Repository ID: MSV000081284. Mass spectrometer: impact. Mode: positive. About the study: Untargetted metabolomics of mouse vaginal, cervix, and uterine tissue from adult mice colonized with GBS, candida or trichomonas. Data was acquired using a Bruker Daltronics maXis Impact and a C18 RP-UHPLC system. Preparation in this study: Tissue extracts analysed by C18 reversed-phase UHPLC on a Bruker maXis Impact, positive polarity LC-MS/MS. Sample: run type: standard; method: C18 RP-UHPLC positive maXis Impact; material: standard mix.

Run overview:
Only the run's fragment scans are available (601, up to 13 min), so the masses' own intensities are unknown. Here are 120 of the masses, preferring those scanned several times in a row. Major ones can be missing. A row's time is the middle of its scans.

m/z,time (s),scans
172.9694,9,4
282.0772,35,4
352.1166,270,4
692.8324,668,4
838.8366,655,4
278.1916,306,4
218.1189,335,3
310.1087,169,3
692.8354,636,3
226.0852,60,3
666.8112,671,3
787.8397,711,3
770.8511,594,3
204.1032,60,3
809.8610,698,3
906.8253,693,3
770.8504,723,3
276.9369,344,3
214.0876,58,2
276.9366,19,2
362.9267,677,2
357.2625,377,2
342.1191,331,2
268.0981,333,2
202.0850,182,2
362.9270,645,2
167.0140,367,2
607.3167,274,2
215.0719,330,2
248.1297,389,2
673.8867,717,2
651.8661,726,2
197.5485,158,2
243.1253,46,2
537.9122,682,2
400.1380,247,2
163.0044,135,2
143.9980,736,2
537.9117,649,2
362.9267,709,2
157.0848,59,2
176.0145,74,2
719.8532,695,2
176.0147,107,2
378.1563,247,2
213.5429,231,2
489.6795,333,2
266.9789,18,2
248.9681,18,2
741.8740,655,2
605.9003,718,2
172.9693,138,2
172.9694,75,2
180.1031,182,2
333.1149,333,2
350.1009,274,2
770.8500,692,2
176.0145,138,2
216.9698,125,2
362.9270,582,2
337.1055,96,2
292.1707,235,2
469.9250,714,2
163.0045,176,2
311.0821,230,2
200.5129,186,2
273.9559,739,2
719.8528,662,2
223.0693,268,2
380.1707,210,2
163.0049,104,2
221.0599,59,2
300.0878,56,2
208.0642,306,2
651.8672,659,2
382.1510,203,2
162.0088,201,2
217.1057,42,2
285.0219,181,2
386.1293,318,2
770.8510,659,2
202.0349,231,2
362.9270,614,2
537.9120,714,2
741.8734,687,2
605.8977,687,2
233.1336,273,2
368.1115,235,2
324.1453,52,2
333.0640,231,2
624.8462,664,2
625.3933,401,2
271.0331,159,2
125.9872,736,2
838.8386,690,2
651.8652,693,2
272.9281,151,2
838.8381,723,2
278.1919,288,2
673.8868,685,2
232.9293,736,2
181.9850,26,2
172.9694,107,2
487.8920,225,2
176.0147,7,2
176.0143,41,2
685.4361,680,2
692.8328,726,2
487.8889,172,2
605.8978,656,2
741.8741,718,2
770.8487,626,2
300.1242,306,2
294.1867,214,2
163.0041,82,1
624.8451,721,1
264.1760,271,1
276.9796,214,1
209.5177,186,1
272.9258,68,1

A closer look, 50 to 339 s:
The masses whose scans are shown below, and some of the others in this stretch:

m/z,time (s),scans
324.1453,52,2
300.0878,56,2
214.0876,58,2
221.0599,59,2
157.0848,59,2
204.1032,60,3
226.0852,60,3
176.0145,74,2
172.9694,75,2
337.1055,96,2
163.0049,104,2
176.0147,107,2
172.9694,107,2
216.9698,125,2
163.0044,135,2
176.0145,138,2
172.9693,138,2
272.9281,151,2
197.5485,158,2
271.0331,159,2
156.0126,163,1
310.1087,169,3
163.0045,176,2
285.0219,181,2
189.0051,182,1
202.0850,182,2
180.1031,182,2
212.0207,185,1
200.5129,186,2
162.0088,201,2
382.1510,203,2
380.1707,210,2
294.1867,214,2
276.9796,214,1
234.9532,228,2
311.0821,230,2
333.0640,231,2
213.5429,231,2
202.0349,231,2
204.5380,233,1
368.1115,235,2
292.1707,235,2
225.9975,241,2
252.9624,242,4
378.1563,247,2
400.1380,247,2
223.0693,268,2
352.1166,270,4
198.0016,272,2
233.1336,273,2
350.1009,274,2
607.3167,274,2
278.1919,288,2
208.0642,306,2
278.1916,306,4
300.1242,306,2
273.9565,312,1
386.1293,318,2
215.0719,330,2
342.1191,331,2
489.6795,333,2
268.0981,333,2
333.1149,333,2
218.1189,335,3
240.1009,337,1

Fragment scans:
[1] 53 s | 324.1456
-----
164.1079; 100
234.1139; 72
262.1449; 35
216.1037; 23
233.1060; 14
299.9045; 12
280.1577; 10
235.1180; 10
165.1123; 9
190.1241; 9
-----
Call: Tentative composition C16H22NO6+.
Fragment ions: 262.1449: C15H20NO3+ loss of CH2O3; 234.1139: C13H16NO3+ loss of C3H6O3; 233.1060: C13H15NO3+•; 216.1037: C13H14NO2+ loss of C3H8O4; 190.1241: C12H16NO+ loss of C4H6O5; 164.1079: C10H14NO+ loss of C6H8O5

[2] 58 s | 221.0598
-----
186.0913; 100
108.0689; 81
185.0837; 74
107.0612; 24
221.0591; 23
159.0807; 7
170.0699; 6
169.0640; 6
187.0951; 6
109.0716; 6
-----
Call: Likely formula C10H9ClN4 ([M+H]+, ion C10H10ClN4+). This scan alone may not settle the call.
Fragment ions: 221.0591: C10H10ClN4+ precursor; 186.0913: C10H10N4+•; 185.0837: C10H9N4+ loss of HCl; 108.0689: C6H8N2+•; 107.0612: C6H7N2+ loss of C4H3ClN2
Ranked candidates for C10H9ClN4 [M+H]+: 4-N-(6-chloropyridazin-3-yl)benzene-1,4-diamine, Nc1ccc(Nc2ccc(Cl)nn2)cc1 (23%); 4-N-(5-chloropyrimidin-2-yl)benzene-1,4-diamine, Nc1ccc(Nc2ncc(Cl)cn2)cc1 (3%); Nc1ccc(Nc2nccc(Cl)n2)cc1 (in silico) (3%); other (71%)

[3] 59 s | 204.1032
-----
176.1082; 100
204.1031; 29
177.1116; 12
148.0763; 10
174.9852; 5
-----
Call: Tentative composition C12H14NO2+.
Fragment ions: 204.1031: C12H14NO2+ precursor; 176.1082: C11H14NO+ loss of CO; 148.0763: C9H10NO+ loss of C3H4O
Ranked candidates for C12H13NO2 [M+H]+: 1-ethyl-5-hydroxy-2-methylindole-3-carbaldehyde, CCn1c(C)c(C=O)c2cc(O)ccc21 (30%); other (70%)

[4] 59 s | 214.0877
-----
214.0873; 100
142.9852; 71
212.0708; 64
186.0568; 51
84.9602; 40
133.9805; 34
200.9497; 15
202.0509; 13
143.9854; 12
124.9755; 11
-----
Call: The ion is C13H12NO2+. This scan alone may not settle the call.

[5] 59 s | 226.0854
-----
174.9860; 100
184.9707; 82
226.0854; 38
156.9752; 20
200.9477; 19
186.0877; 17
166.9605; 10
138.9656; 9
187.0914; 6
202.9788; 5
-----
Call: Likely inorganic or metal-containing ion. This scan alone may not settle the call.

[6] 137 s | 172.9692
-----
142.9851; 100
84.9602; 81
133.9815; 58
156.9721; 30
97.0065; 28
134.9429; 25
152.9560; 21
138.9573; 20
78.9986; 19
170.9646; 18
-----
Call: Likely inorganic or metal-containing ion.

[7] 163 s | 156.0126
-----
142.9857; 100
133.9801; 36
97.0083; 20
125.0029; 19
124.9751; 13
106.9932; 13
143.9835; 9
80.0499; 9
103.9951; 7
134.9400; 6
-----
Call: Tentative composition C6H6NO2S+. Possibly formed in the source. Much of the strong signal is not assigned to this ion.

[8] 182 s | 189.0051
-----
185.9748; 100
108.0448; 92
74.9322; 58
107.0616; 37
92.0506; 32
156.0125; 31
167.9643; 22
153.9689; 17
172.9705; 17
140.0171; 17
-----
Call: Precursor loses H2O + NH3 to 153.9689. Formula: undetermined. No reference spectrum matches.

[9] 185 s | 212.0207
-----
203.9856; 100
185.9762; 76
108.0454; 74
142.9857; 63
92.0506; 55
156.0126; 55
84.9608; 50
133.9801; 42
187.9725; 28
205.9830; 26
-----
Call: Formula: undetermined. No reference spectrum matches.

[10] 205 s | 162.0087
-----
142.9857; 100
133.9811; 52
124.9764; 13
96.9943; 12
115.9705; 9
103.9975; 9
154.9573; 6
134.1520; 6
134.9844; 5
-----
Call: Likely inorganic or metal-containing ion.

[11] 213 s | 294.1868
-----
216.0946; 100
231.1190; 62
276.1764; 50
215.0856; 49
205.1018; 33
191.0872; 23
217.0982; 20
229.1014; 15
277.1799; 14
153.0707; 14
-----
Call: Precursor loses H2O to 276.1764. Formula: undetermined. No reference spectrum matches.

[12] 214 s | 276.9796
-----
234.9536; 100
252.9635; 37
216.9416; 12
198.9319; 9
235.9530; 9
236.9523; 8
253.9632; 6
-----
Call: Likely inorganic or metal-containing ion.

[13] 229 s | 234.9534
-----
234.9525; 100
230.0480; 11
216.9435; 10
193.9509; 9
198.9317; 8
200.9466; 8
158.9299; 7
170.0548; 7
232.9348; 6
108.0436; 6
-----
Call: Likely inorganic or metal-containing ion.

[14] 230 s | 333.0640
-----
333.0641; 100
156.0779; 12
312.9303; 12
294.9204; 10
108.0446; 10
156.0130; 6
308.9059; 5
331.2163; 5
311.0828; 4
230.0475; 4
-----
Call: [M+Na]+ of C12H14N4O4S; best candidate, uncertain: Sulfadimethoxine, COc1cc(NS(=O)(=O)c2ccc(N)cc2)nc(OC)n1.

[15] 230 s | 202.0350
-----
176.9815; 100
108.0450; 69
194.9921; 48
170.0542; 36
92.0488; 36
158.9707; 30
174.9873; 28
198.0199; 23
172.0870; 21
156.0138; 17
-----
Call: Likely inorganic or metal-containing ion. This scan alone may not settle the call.

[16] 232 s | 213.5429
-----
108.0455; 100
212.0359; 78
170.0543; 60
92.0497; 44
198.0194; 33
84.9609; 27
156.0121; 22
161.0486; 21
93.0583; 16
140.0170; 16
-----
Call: Formula: undetermined. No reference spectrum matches.

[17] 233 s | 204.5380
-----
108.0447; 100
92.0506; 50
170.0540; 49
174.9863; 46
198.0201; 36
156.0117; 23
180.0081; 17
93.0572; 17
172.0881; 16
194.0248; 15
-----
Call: Formula: undetermined. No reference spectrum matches.

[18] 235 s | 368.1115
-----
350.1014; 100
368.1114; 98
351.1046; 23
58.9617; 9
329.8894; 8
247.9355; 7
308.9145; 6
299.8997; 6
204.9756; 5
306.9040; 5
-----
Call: Likely formula C18H19NO6 ([M+Na]+, ion C18H19NNaO6+). This ion alone may not settle the call.
Fragment ions: 368.1114: C18H19NNaO6+ precursor; 350.1014: C18H17NNaO5+ loss of H2O

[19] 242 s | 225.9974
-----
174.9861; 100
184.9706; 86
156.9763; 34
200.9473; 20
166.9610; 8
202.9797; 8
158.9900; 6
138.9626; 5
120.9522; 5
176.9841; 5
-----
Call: Likely inorganic or metal-containing ion.

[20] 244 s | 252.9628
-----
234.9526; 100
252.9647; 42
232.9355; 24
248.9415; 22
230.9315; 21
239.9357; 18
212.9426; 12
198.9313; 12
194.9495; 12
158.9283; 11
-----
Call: Likely inorganic or metal-containing ion.

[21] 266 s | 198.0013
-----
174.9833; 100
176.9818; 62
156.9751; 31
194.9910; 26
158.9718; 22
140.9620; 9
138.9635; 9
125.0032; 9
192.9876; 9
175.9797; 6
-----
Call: Likely inorganic or metal-containing ion.

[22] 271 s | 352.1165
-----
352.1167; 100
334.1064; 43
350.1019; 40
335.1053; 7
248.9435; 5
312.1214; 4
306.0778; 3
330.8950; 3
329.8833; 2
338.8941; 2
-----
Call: The ion is C18H19NNaO5+. This scan alone may not settle the call.

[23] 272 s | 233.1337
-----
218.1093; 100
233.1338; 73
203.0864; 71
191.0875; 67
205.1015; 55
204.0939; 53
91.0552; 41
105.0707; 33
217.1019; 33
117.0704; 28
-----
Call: The ion is C18H17+. Likely class: Dibenzocycloheptenes. This scan alone may not settle the call.
Fragment ions: 233.1338: C18H17+ precursor; 218.1093: C17H14+•; 217.1019: C17H13+ loss of CH4; 205.1015: C16H13+ loss of C2H4; 204.0939: C16H12+•; 203.0864: C16H11+ loss of C2H6; 117.0704: C9H9+ loss of C9H8; 105.0707: C8H9+ loss of C10H8; 91.0552: C7H7+ loss of C11H10

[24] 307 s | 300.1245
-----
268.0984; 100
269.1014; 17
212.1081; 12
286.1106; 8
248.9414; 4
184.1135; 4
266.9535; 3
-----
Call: Precursor loses CH4O to 268.0984. Formula candidates: C17H18NO4+, score 0.53. Top candidate: [M+H]+ of C17H17NO4. Assuming C17H18NO4+: peaks explained: 268.0984 C16H14NO3+, 212.1081 C14H14NO+, 184.1135 C13H14N+. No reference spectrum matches.

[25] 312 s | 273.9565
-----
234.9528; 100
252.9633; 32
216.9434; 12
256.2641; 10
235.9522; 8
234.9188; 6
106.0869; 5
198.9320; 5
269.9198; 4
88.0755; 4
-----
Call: Likely inorganic or metal-containing ion.

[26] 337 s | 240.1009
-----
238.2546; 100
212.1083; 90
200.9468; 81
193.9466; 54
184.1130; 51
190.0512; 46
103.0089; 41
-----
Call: The ion is C13H15NNaO2+. This ion alone may not settle the call. Much of the strong signal is not assigned to this ion.

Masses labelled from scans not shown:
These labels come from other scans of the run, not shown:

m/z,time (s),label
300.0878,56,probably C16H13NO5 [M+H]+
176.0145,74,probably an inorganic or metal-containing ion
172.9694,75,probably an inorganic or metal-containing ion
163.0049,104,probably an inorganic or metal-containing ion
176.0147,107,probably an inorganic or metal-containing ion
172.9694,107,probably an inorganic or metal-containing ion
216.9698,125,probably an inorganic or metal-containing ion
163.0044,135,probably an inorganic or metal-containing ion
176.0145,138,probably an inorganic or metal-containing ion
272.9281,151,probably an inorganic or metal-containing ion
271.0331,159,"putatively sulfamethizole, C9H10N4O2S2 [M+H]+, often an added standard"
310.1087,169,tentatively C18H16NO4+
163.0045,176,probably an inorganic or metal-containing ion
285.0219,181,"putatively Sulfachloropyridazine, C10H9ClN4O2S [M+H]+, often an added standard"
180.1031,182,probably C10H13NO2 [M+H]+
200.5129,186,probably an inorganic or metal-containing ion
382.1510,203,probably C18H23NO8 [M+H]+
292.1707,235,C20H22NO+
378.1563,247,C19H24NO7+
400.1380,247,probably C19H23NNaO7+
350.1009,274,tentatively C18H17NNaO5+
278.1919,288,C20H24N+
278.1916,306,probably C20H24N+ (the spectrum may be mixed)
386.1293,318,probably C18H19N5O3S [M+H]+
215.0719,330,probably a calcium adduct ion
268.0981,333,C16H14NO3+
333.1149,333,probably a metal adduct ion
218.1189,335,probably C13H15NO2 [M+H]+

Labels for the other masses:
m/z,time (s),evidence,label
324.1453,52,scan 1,tentatively C16H22NO6+
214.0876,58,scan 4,probably C13H12NO2+
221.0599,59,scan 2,probably C10H9ClN4 [M+H]+
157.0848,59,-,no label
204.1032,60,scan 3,tentatively C12H14NO2+
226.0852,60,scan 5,probably an inorganic or metal-containing ion
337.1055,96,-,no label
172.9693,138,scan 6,probably an inorganic or metal-containing ion
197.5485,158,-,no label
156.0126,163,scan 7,tentatively C6H6NO2S+ (the spectrum may be mixed)
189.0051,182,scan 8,no label
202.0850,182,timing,probably [M+Na]+ of the molecule that gives 180.1031 (C10H13NO2)
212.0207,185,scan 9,no label
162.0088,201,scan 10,probably an inorganic or metal-containing ion
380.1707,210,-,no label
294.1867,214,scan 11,no label
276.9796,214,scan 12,probably an inorganic or metal-containing ion
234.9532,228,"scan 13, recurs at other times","probably an inorganic or metal-containing ion (perhaps background, or a peak's tail)"
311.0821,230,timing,"probably [M+H]+ of the molecule that gives 333.0640 (tentatively Sulfadimethoxine), often an added standard"
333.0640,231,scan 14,"tentatively Sulfadimethoxine, C12H14N4O4S [M+Na]+, often an added standard"
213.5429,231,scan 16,no label
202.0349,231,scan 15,probably an inorganic or metal-containing ion
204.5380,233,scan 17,no label
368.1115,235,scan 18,probably C18H19NO6 [M+Na]+
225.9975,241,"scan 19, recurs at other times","probably an inorganic or metal-containing ion (perhaps background, or a peak's tail)"
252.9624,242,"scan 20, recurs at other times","probably an inorganic or metal-containing ion (perhaps background, or a peak's tail)"
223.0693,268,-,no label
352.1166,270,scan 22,probably C18H19NNaO5+
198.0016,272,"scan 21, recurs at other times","probably an inorganic or metal-containing ion (perhaps background, or a peak's tail)"
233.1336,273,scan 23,probably C18H17+
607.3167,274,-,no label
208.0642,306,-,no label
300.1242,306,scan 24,no label
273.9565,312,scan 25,probably an inorganic or metal-containing ion
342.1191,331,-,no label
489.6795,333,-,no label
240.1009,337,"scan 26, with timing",probably [M+Na]+ of the molecule that gives 218.1189 (C13H15NO2)

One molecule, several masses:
- At 182 s, 2 masses probably come from one molecule, C10H13NO2: 180.1031 [M+H]+ and 202.0850 [M+Na]+.
- At 231 s, 2 masses probably come from one molecule, tentatively Sulfadimethoxine (C12H14N4O4S), often an added standard: 333.0640 [M+Na]+ and 311.0821 [M+H]+.
- At 335 s, 2 masses probably come from one molecule, C13H15NO2: 218.1189 [M+H]+ and 240.1009 [M+Na]+.